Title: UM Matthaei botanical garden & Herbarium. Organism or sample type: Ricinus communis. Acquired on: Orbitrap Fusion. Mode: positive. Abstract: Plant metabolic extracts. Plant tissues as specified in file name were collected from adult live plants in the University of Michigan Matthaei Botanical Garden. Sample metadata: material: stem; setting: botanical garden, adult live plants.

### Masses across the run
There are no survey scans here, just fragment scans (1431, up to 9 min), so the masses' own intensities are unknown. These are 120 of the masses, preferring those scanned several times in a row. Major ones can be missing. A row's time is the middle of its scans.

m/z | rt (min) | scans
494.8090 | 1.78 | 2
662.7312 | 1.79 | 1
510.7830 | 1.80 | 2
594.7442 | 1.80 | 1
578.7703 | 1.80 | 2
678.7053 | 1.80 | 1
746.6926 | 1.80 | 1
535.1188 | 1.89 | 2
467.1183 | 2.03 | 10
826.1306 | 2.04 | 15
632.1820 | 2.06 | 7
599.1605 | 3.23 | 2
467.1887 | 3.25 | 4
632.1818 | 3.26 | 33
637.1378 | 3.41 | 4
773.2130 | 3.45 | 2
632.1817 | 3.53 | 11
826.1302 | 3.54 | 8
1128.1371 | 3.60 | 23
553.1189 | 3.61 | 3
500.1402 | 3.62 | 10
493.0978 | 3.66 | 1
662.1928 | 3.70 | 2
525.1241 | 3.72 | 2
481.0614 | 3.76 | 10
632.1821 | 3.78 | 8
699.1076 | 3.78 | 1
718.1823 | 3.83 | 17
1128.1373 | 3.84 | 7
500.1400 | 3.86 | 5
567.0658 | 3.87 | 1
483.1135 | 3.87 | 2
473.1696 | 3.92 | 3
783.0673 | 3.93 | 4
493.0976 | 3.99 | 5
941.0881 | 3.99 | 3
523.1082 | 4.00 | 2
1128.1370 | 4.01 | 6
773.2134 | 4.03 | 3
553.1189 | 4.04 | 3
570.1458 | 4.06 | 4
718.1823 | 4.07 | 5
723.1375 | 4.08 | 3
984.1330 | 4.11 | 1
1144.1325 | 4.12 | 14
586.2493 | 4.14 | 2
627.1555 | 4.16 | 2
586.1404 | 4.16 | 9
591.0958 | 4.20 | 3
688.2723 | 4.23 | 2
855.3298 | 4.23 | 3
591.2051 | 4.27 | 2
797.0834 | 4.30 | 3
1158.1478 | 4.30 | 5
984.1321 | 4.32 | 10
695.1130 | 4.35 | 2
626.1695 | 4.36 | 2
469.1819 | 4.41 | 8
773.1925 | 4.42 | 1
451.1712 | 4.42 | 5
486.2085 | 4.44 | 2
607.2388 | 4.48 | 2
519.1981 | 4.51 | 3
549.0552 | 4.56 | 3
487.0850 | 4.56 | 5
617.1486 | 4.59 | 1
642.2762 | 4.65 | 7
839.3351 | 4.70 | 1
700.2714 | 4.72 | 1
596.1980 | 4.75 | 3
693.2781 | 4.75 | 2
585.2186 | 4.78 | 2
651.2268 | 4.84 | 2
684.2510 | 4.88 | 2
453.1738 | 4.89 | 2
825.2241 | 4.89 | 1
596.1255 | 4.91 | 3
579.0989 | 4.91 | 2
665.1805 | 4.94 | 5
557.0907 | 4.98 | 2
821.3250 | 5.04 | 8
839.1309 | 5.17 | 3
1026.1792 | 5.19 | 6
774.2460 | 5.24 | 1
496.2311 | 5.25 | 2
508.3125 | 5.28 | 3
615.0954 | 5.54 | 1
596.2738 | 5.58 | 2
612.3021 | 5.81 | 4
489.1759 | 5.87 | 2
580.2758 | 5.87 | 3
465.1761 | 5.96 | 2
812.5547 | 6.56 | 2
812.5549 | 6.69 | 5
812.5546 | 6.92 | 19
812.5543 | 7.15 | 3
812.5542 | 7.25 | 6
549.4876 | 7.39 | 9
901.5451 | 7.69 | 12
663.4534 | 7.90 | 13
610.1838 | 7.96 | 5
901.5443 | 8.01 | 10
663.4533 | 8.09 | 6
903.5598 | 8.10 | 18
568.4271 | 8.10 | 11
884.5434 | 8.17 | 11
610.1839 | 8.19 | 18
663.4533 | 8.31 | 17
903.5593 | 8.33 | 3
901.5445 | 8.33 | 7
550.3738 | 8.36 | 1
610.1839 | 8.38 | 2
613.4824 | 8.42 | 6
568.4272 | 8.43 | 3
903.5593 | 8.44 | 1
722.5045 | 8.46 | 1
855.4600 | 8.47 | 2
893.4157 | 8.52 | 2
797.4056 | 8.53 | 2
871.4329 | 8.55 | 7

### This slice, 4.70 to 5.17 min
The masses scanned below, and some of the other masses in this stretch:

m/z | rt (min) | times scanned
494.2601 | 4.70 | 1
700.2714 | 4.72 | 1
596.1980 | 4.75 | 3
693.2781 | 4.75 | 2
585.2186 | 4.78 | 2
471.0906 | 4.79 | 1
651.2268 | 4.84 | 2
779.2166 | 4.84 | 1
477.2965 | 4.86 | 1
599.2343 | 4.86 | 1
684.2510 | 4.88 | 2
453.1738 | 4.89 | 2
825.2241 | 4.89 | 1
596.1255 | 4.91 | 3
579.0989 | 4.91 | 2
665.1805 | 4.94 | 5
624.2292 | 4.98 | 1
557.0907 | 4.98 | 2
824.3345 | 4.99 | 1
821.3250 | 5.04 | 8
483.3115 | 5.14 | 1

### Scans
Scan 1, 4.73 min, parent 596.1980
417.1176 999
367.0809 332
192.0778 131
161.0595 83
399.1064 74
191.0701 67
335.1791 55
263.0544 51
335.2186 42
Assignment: Ion C27H34NO14+, likely [M+NH4]+ of C27H30O14; structure open.
Peak assignments: 417.1176 = C21H21O9+ | 399.1064 = C21H19O8+ | 335.1791 = C26H23+ | 263.0544 = C13H11O6+ | 192.0778 = C11H12O3+• | 191.0701 = C11H11O3+ | 161.0595 = C10H9O2+

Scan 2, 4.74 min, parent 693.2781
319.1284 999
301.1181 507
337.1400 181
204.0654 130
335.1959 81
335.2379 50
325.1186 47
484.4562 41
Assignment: Ion C35H41N4O11+, likely [M+H]+ of C35H40N4O11; structure open.
Chance of each structure for C35H40N4O11 [M+H]+: COC(=O)C1C(=O)c2c([nH]c(Cc3[nH]c(C=O)c(C)c3CCO)c2C)C1c1[nH]c(C=C2NC(=O)C(C(O)CO)=C2CO)c(C)c1CCC(=O)O (in silico), p=11% | other, p=89%
Peak assignments: 337.1400 = C16H21N2O6+ | 335.2379 = C24H31O+ | 335.1959 = C18H27N2O4+ | 325.1186 = C18H17N2O4+ | 319.1284 = C16H19N2O5+ | 301.1181 = C16H17N2O4+ | 204.0654 = C11H10NO3+

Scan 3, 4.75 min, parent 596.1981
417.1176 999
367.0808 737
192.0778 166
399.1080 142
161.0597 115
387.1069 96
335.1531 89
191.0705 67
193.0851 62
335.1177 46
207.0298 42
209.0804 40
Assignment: Ion C27H34NO14+, likely [M+NH4]+ of C27H30O14; structure open.
Peak assignments: 417.1176 = C21H21O9+ | 399.1080 = C21H19O8+ | 387.1069 = C20H19O8+ | 335.1177 = C10H23O12+ | 209.0804 = C11H13O4+ | 207.0298 = C10H7O5+ | 192.0778 = C11H12O3+• | 191.0705 = C11H11O3+ | 161.0597 = C10H9O2+

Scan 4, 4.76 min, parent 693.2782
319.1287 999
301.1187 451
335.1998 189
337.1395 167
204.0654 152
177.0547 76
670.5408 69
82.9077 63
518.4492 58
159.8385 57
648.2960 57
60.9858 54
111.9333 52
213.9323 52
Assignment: Ion C35H41N4O11+, likely [M+H]+ of C35H40N4O11; structure open. Class: Tetrapyrroles and derivatives.
Chance of each structure for C35H40N4O11 [M+H]+: COC(=O)C1C(=O)c2c([nH]c(Cc3[nH]c(C=O)c(C)c3CCO)c2C)C1c1[nH]c(C=C2NC(=O)C(C(O)CO)=C2CO)c(C)c1CCC(=O)O (in silico), p=11% | other, p=89%
Peak assignments: 337.1395 = C16H21N2O6+ | 335.1998 = C23H27O2+ | 319.1287 = C16H19N2O5+ | 301.1187 = C16H17N2O4+ | 204.0654 = C11H10NO3+ | 177.0547 = C10H9O3+

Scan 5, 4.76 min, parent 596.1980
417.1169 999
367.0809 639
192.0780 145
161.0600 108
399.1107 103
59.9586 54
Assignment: Ion C27H34NO14+, likely [M+NH4]+ of C27H30O14; structure open.
Peak assignments: 417.1169 = C21H21O9+ | 399.1107 = C24H17NO5+• | 192.0780 = C11H12O3+• | 161.0600 = C10H9O2+

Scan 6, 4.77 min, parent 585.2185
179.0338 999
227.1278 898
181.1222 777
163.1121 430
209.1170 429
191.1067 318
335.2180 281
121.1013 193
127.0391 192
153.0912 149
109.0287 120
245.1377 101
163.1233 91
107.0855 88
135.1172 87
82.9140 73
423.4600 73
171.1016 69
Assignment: Fragments with one fitting formula: 163.1233 C10H15N2+, 163.1121 C11H15O+, 135.1172 C10H15+, 127.0391 C6H7O3+, 121.1013 C9H13+, 109.0287 C6H5O2+, 107.0855 C8H11+.

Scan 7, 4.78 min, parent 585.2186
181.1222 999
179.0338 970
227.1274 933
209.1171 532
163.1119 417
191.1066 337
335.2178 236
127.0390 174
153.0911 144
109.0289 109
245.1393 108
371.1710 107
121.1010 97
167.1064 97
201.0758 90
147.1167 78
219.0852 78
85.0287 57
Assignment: Formula candidates: C27H37O14+ 0.87. The first would be C27H36O14 as [M+H]+. Under C27H37O14+: peaks explained: 371.1710 C18H27O8+, 245.1393 C12H21O5+, 227.1274 C12H19O4+, 209.1171 C12H17O3+, 201.0758 C9H13O5+, 191.1066 C12H15O2+, 181.1222 C11H17O2+, 179.0338 C9H7O4+, 167.1064 C10H15O2+, 163.1119 C11H15O+, 153.0911 C9H13O2+, 147.1167 C11H15+, 127.0390 C6H7O3+, 121.1010 C9H13+, 109.0289 C6H5O2+, 85.0287 C4H5O2+.

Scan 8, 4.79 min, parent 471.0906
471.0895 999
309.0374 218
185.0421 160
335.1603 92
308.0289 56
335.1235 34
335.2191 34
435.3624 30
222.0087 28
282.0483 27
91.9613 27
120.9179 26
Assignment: Ion C21H20NaO11+, likely [M+Na]+ of C21H20O11; structure open. A better scan would help confirm this.
Chance of each structure for C21H20O11 [M+Na]+: Maritimetin-6-O-glucoside, O=C1C(=Cc2ccc(O)c(O)c2)Oc2c1ccc(OC1OC(CO)C(O)C(O)C1O)c2O, p=10% | Luteolin-4'-O-glucoside, O=c1cc(-c2ccc(OC3OC(CO)C(O)C(O)C3O)c(O)c2)oc2cc(O)cc(O)c12, p=4% | kaempferol-7-O-hexoside, O=c1c(O)c(-c2ccc(O)cc2)oc2cc(OC3OC(CO)C(O)C(O)C3O)cc(O)c12, p=4% | Kaempferol-3-O-glucoside, O=c1c(OC2OC(CO)C(O)C(O)C2O)c(-c2ccc(O)cc2)oc2cc(O)cc(O)c12, p=3% | other, p=79%
Peak assignments: 471.0895 = precursor | 309.0374 = C15H10NaO6+ | 308.0289 = C15H9NaO6+• | 185.0421 = C6H10NaO5+

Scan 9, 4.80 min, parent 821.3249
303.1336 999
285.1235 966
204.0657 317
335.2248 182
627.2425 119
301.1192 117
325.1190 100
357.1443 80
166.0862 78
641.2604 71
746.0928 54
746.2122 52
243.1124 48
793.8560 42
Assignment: Ion C41H49N4O14+, likely [M+H]+ of C41H48N4O14; structure open.
Chance of each structure: COC(=O)C1C(=O)c2c([nH]c(Cc3[nH]c(C=O)c(C)c3CCOC3OC(CO)C(O)C(O)C3O)c2C)C1c1[nH]c(C=C2NC(=O)C(C3CO3)=C2C)c(C)c1CCC(=O)O as [M+H]+ (in silico), p=10% | Ep-PxB-2, COC(=O)C1C(=O)c2c([nH]c(Cc3[nH]c(C=O)c(C)c3CCOC3OC(CO)C(O)C(O)C3O)c2C)C1c1[nH]c(C=C2NC(=O)C(C(O)CO)=C2C)c(C)c1CCC(=O)O as [M+H-H2O]+, p=4% | COC(=O)C1C(=O)c2c([nH]c(Cc3[nH]c(C=O)c(C)c3CCOC3OC(CO)C=C(O)C3O)c2C)C1c1[nH]c(C=C2NC(=O)C(C(O)CO)=C2C)c(C)c1CCC(=O)O as [M+H]+ (in silico), p=3% | other, p=83%
Peak assignments: 357.1443 = C19H21N2O5+ | 325.1190 = C18H17N2O4+ | 303.1336 = C16H19N2O4+ | 301.1192 = C16H17N2O4+ | 285.1235 = C16H17N2O3+ | 243.1124 = C14H15N2O2+ | 204.0657 = C11H10NO3+ | 166.0862 = C9H12NO2+

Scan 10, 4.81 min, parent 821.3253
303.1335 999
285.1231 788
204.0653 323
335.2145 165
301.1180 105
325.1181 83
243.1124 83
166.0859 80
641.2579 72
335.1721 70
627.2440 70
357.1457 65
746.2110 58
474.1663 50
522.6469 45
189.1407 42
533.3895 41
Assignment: Ion C41H49N4O14+, likely [M+H]+ of C41H48N4O14; structure open. Class: Tetrapyrroles and derivatives.
Chance of each structure: COC(=O)C1C(=O)c2c([nH]c(Cc3[nH]c(C=O)c(C)c3CCOC3OC(CO)C(O)C(O)C3O)c2C)C1c1[nH]c(C=C2NC(=O)C(C3CO3)=C2C)c(C)c1CCC(=O)O as [M+H]+ (in silico), p=10% | Ep-PxB-2, COC(=O)C1C(=O)c2c([nH]c(Cc3[nH]c(C=O)c(C)c3CCOC3OC(CO)C(O)C(O)C3O)c2C)C1c1[nH]c(C=C2NC(=O)C(C(O)CO)=C2C)c(C)c1CCC(=O)O as [M+H-H2O]+, p=4% | COC(=O)C1C(=O)c2c([nH]c(Cc3[nH]c(C=O)c(C)c3CCOC3OC(CO)C=C(O)C3O)c2C)C1c1[nH]c(C=C2NC(=O)C(C(O)CO)=C2C)c(C)c1CCC(=O)O as [M+H]+ (in silico), p=3% | other, p=83%
Peak assignments: 474.1663 = C26H24N3O6+ | 357.1457 = C19H21N2O5+ | 325.1181 = C18H17N2O4+ | 303.1335 = C16H19N2O4+ | 301.1180 = C16H17N2O4+ | 285.1231 = C16H17N2O3+ | 243.1124 = C14H15N2O2+ | 204.0653 = C11H10NO3+ | 166.0859 = C9H12NO2+

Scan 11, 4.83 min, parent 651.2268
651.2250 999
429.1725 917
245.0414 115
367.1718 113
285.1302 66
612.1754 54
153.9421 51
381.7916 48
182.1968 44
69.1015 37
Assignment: Formula candidates: C29H40NaO15+ 0.31.

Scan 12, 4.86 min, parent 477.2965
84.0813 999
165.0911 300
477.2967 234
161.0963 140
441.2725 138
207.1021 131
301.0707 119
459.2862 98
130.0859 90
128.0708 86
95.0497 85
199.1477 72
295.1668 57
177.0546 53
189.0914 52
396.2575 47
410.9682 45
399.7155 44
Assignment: Best ion formula, uncertain: C26H41N2O6+.
Peak assignments: 477.2967 = precursor | 459.2862 = C26H39N2O5+ (loss of H2O) | 295.1668 = C15H23N2O4+ | 207.1021 = C12H15O3+ | 199.1477 = C15H19+ | 189.0914 = C12H13O2+ | 177.0546 = C10H9O3+ | 165.0911 = C10H13O2+ | 161.0963 = C11H13O+ | 130.0859 = C6H12NO2+ | 128.0708 = C6H10NO2+ | 95.0497 = C6H7O+ | 84.0813 = C5H10N+

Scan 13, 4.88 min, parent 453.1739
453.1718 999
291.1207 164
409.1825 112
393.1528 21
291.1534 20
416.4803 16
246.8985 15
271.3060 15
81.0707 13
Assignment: Best ion formula, uncertain: C20H30NaO10+.
Peak assignments: 453.1718 = precursor | 409.1825 = C19H30NaO8+ (loss of CO2) | 393.1528 = C18H26NaO8+ (loss of C2H4O2) | 291.1207 = C14H20NaO5+ | 81.0707 = C6H9+

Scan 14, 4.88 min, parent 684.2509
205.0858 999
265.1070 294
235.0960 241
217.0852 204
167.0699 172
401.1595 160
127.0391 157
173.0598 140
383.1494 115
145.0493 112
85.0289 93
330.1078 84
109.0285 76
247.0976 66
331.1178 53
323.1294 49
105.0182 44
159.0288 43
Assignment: Ion C31H42NO16+, likely [M+NH4]+ of C31H38O16; structure open. Class: Lignan glycosides.
Chance of each structure for C31H38O16 [M+NH4]+: COc1cc(C2OCC3C(c4cc(OC)c(OC5OC(COC(=O)CC(=O)O)C(O)C(O)C5O)c(OC)c4)OCC23)cc(OC)c1O (in silico), p=22% | other, p=78%
Peak assignments: 401.1595 = C22H25O7+ | 383.1494 = C22H23O6+ | 331.1178 = C18H19O6+ | 323.1294 = C20H19O4+ | 265.1070 = C14H17O5+ | 247.0976 = C14H15O4+ | 235.0960 = C13H15O4+ | 217.0852 = C13H13O3+ | 205.0858 = C12H13O3+ | 173.0598 = C11H9O2+ | 167.0699 = C9H11O3+ | 159.0288 = C6H7O5+ | 145.0493 = C6H9O4+ | 127.0391 = C6H7O3+ | 109.0285 = C6H5O2+ | 105.0182 = C3H5O4+ | 85.0289 = C4H5O2+

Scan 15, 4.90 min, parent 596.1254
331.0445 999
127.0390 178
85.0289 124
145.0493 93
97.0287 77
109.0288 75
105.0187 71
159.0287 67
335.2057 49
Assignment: Ion C25H26NO16+, likely [M+NH4]+ of C25H22O16; structure open. Class: Tannins.
Chance of each structure for C25H22O16 [M+NH4]+: COc1cc2c(=O)oc3c(OC)c(OC4OC(COC(=O)CC(=O)O)C(O)C(O)C4O)cc4c(=O)oc(c1O)c2c34 (in silico), p=11% | COc1c(O)cc2c(=O)oc3c(OC)c(OC4OC(COC(=O)CC(=O)O)C(O)C(O)C4O)cc4c(=O)oc1c2c34 (in silico), p=5% | other, p=84%
Peak assignments: 331.0445 = C16H11O8+ | 159.0287 = C6H7O5+ | 145.0493 = C6H9O4+ | 127.0390 = C6H7O3+ | 109.0288 = C6H5O2+ | 105.0187 = C3H5O4+ | 97.0287 = C5H5O2+ | 85.0289 = C4H5O2+

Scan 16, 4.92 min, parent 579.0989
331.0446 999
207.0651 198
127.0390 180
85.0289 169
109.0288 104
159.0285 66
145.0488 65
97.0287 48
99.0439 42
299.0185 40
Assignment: Elutes with scan 15, and the two masses fit one molecule, C25H22O16, as [M+NH4]+ there and [M+H]+ here. So this ion is probably C25H23O16+.
Peak assignments: 331.0446 = C16H11O8+ | 207.0651 = C11H11O4+ | 159.0285 = C6H7O5+ | 145.0488 = C6H9O4+ | 127.0390 = C6H7O3+ | 109.0288 = C6H5O2+ | 99.0439 = C5H7O2+ | 97.0287 = C5H5O2+ | 85.0289 = C4H5O2+

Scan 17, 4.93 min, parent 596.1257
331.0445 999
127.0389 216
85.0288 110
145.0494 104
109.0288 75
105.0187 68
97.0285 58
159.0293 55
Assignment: Ion C25H26NO16+, likely [M+NH4]+ of C25H22O16; structure open. Class: Tannins.
Chance of each structure for C25H22O16 [M+NH4]+: COc1cc2c(=O)oc3c(OC)c(OC4OC(COC(=O)CC(=O)O)C(O)C(O)C4O)cc4c(=O)oc(c1O)c2c34 (in silico), p=11% | COc1c(O)cc2c(=O)oc3c(OC)c(OC4OC(COC(=O)CC(=O)O)C(O)C(O)C4O)cc4c(=O)oc1c2c34 (in silico), p=5% | other, p=84%
Peak assignments: 331.0445 = C16H11O8+ | 159.0293 = C6H7O5+ | 145.0494 = C6H9O4+ | 127.0389 = C6H7O3+ | 109.0288 = C6H5O2+ | 105.0187 = C3H5O4+ | 97.0285 = C5H5O2+ | 85.0288 = C4H5O2+

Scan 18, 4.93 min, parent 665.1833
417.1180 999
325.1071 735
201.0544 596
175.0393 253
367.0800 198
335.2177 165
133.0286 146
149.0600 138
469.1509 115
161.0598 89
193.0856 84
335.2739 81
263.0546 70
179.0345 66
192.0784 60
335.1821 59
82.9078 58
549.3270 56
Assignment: Formula candidates: C29H33N2O16+ 0.09.

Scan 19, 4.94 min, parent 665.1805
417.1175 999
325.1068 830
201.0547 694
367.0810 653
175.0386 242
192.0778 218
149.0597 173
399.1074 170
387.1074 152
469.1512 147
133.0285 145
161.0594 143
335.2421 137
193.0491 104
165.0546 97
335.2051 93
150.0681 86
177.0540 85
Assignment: Formula candidates: C41H29O9+ 0.39; C22H38N2O19P+ 0.10.

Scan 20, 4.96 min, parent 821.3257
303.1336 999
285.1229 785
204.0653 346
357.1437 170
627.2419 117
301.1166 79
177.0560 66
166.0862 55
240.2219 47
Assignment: Ion C41H49N4O14+, likely [M+H]+ of C41H48N4O14; structure open.
Chance of each structure: COC(=O)C1C(=O)c2c([nH]c(Cc3[nH]c(C=O)c(C)c3CCOC3OC(CO)C(O)C(O)C3O)c2C)C1c1[nH]c(C=C2NC(=O)C(C3CO3)=C2C)c(C)c1CCC(=O)O as [M+H]+ (in silico), p=10% | Ep-PxB-2, COC(=O)C1C(=O)c2c([nH]c(Cc3[nH]c(C=O)c(C)c3CCOC3OC(CO)C(O)C(O)C3O)c2C)C1c1[nH]c(C=C2NC(=O)C(C(O)CO)=C2C)c(C)c1CCC(=O)O as [M+H-H2O]+, p=4% | COC(=O)C1C(=O)c2c([nH]c(Cc3[nH]c(C=O)c(C)c3CCOC3OC(CO)C=C(O)C3O)c2C)C1c1[nH]c(C=C2NC(=O)C(C(O)CO)=C2C)c(C)c1CCC(=O)O as [M+H]+ (in silico), p=3% | other, p=83%
Peak assignments: 357.1437 = C19H21N2O5+ | 303.1336 = C16H19N2O4+ | 285.1229 = C16H17N2O3+ | 204.0653 = C11H10NO3+ | 166.0862 = C9H12NO2+

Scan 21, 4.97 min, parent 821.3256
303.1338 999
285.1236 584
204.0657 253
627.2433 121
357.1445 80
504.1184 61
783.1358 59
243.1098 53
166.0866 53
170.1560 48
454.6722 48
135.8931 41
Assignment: Ion C41H49N4O14+, likely [M+H]+ of C41H48N4O14; structure open. Class: Tetrapyrroles and derivatives.
Chance of each structure: COC(=O)C1C(=O)c2c([nH]c(Cc3[nH]c(C=O)c(C)c3CCOC3OC(CO)C(O)C(O)C3O)c2C)C1c1[nH]c(C=C2NC(=O)C(C3CO3)=C2C)c(C)c1CCC(=O)O as [M+H]+ (in silico), p=10% | Ep-PxB-2, COC(=O)C1C(=O)c2c([nH]c(Cc3[nH]c(C=O)c(C)c3CCOC3OC(CO)C(O)C(O)C3O)c2C)C1c1[nH]c(C=C2NC(=O)C(C(O)CO)=C2C)c(C)c1CCC(=O)O as [M+H-H2O]+, p=4% | COC(=O)C1C(=O)c2c([nH]c(Cc3[nH]c(C=O)c(C)c3CCOC3OC(CO)C=C(O)C3O)c2C)C1c1[nH]c(C=C2NC(=O)C(C(O)CO)=C2C)c(C)c1CCC(=O)O as [M+H]+ (in silico), p=3% | other, p=83%
Peak assignments: 357.1445 = C19H21N2O5+ | 303.1338 = C16H19N2O4+ | 285.1236 = C16H17N2O3+ | 243.1098 = C9H15N4O4+ | 204.0657 = C11H10NO3+ | 166.0866 = C9H12NO2+

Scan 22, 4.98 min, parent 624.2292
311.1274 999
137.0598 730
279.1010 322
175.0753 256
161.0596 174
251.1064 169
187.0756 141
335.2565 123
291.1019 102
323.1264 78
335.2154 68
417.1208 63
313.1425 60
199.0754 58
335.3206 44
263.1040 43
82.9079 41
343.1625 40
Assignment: Ion C29H38NO14+, likely [M+NH4]+ of C29H34O14; structure open. Class: 2-arylbenzofuran flavonoids.
Chance of each structure for C29H34O14 [M+NH4]+: COc1cc(C2Oc3c(OC)cc(C=CCOC4OC(COC(=O)CC(=O)O)C(O)C(O)C4O)cc3C2CO)ccc1O (in silico), p=10% | other, p=90%
Peak assignments: 323.1264 = C20H19O4+ | 313.1425 = C19H21O4+ | 311.1274 = C19H19O4+ | 291.1019 = C19H15O3+ | 279.1010 = C18H15O3+ | 251.1064 = C17H15O2+ | 199.0754 = C13H11O2+ | 187.0756 = C12H11O2+ | 175.0753 = C11H11O2+ | 161.0596 = C10H9O2+ | 137.0598 = C8H9O2+

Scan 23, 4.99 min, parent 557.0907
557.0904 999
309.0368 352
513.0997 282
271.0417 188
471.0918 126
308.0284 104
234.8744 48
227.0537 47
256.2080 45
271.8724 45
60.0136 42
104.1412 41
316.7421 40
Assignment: Ion C24H22NaO14+, likely [M+Na]+ of C24H22O14; structure open.
Chance of each structure for C24H22O14 [M+Na]+: UNII-Y21Y84KXUM, O=C(O)CC(=O)OCC1OC(Oc2c(-c3ccc(O)cc3)oc3cc(O)cc(O)c3c2=O)C(O)C(O)C1O, p=49% | O=C(O)CC(=O)OC1C(O)C(CO)OC(Oc2c(-c3ccc(O)cc3)oc3cc(O)cc(O)c3c2=O)C1O, p=13% | O=C(O)CC(=O)OC1C(CO)OC(Oc2c(-c3ccc(O)cc3)oc3cc(O)cc(O)c3c2=O)C(O)C1O, p=11% | other, p=27%
Peak assignments: 557.0904 = precursor | 513.0997 = C23H22NaO12+ (loss of CO2) | 309.0368 = C15H10NaO6+ | 308.0284 = C15H9NaO6+• | 271.0417 = C9H12NaO8+ | 227.0537 = C8H12NaO6+

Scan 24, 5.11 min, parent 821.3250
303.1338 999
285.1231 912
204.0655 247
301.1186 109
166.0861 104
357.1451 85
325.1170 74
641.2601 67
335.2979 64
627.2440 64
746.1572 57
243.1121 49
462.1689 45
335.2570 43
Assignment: Ion C41H49N4O14+, likely [M+H]+ of C41H48N4O14; structure open. Class: Tetrapyrroles and derivatives.
Chance of each structure: COC(=O)C1C(=O)c2c([nH]c(Cc3[nH]c(C=O)c(C)c3CCOC3OC(CO)C(O)C(O)C3O)c2C)C1c1[nH]c(C=C2NC(=O)C(C3CO3)=C2C)c(C)c1CCC(=O)O as [M+H]+ (in silico), p=10% | Ep-PxB-2, COC(=O)C1C(=O)c2c([nH]c(Cc3[nH]c(C=O)c(C)c3CCOC3OC(CO)C(O)C(O)C3O)c2C)C1c1[nH]c(C=C2NC(=O)C(C(O)CO)=C2C)c(C)c1CCC(=O)O as [M+H-H2O]+, p=4% | COC(=O)C1C(=O)c2c([nH]c(Cc3[nH]c(C=O)c(C)c3CCOC3OC(CO)C=C(O)C3O)c2C)C1c1[nH]c(C=C2NC(=O)C(C(O)CO)=C2C)c(C)c1CCC(=O)O as [M+H]+ (in silico), p=3% | other, p=83%
Peak assignments: 357.1451 = C19H21N2O5+ | 325.1170 = C18H17N2O4+ | 303.1338 = C16H19N2O4+ | 301.1186 = C16H17N2O4+ | 285.1231 = C16H17N2O3+ | 243.1121 = C14H15N2O2+ | 204.0655 = C11H10NO3+ | 166.0861 = C9H12NO2+

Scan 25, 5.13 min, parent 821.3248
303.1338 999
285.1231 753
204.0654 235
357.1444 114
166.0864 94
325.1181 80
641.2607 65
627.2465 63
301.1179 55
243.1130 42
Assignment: Ion C41H49N4O14+, likely [M+H]+ of C41H48N4O14; structure open. Class: Tetrapyrroles and derivatives.
Chance of each structure: COC(=O)C1C(=O)c2c([nH]c(Cc3[nH]c(C=O)c(C)c3CCOC3OC(CO)C(O)C(O)C3O)c2C)C1c1[nH]c(C=C2NC(=O)C(C3CO3)=C2C)c(C)c1CCC(=O)O as [M+H]+ (in silico), p=10% | Ep-PxB-2, COC(=O)C1C(=O)c2c([nH]c(Cc3[nH]c(C=O)c(C)c3CCOC3OC(CO)C(O)C(O)C3O)c2C)C1c1[nH]c(C=C2NC(=O)C(C(O)CO)=C2C)c(C)c1CCC(=O)O as [M+H-H2O]+, p=4% | COC(=O)C1C(=O)c2c([nH]c(Cc3[nH]c(C=O)c(C)c3CCOC3OC(CO)C=C(O)C3O)c2C)C1c1[nH]c(C=C2NC(=O)C(C(O)CO)=C2C)c(C)c1CCC(=O)O as [M+H]+ (in silico), p=3% | other, p=83%
Peak assignments: 641.2607 = C35H37N4O8+ | 357.1444 = C19H21N2O5+ | 325.1181 = C18H17N2O4+ | 303.1338 = C16H19N2O4+ | 301.1179 = C16H17N2O4+ | 285.1231 = C16H17N2O3+ | 243.1130 = C14H15N2O2+ | 204.0654 = C11H10NO3+ | 166.0864 = C9H12NO2+

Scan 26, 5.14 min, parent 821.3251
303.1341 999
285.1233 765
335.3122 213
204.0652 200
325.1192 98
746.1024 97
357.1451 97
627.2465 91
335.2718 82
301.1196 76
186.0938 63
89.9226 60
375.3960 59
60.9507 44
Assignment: Ion C41H49N4O14+, likely [M+H]+ of C41H48N4O14; structure open.
Chance of each structure: COC(=O)C1C(=O)c2c([nH]c(Cc3[nH]c(C=O)c(C)c3CCOC3OC(CO)C(O)C(O)C3O)c2C)C1c1[nH]c(C=C2NC(=O)C(C3CO3)=C2C)c(C)c1CCC(=O)O as [M+H]+ (in silico), p=10% | Ep-PxB-2, COC(=O)C1C(=O)c2c([nH]c(Cc3[nH]c(C=O)c(C)c3CCOC3OC(CO)C(O)C(O)C3O)c2C)C1c1[nH]c(C=C2NC(=O)C(C(O)CO)=C2C)c(C)c1CCC(=O)O as [M+H-H2O]+, p=4% | COC(=O)C1C(=O)c2c([nH]c(Cc3[nH]c(C=O)c(C)c3CCOC3OC(CO)C=C(O)C3O)c2C)C1c1[nH]c(C=C2NC(=O)C(C(O)CO)=C2C)c(C)c1CCC(=O)O as [M+H]+ (in silico), p=3% | other, p=83%
Peak assignments: 357.1451 = C19H21N2O5+ | 325.1192 = C18H17N2O4+ | 303.1341 = C16H19N2O4+ | 301.1196 = C16H17N2O4+ | 285.1233 = C16H17N2O3+ | 204.0652 = C11H10NO3+

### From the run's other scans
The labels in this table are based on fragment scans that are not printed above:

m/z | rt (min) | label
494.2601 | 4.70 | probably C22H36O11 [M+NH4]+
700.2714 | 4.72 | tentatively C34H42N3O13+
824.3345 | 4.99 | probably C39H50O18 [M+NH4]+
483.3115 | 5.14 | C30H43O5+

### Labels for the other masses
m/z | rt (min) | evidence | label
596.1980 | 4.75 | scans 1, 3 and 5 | probably C27H30O14 [M+NH4]+
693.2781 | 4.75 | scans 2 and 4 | probably C35H40N4O11 [M+H]+
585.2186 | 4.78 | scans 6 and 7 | unknown
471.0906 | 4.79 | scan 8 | probably C21H20O11 [M+Na]+
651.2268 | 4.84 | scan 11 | unknown
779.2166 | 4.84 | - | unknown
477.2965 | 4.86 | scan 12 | tentatively C26H41N2O6+
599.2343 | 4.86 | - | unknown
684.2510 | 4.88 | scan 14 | probably C31H38O16 [M+NH4]+
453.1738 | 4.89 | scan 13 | tentatively C20H30NaO10+
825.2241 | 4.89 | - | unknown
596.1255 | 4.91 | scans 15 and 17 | probably C25H22O16 [M+NH4]+
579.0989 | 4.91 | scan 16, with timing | probably [M+H]+ of the molecule that gives 596.1255 (C25H22O16)
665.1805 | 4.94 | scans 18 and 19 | unknown
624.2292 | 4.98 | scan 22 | probably C29H34O14 [M+NH4]+
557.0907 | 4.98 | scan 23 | probably C24H22O14 [M+Na]+
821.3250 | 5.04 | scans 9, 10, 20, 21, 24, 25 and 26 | probably C41H48N4O14 [M+H]+

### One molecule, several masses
- At 4.91 min, 2 masses probably come from one molecule, C25H22O16: 596.1255 [M+NH4]+ and 579.0989 [M+H]+.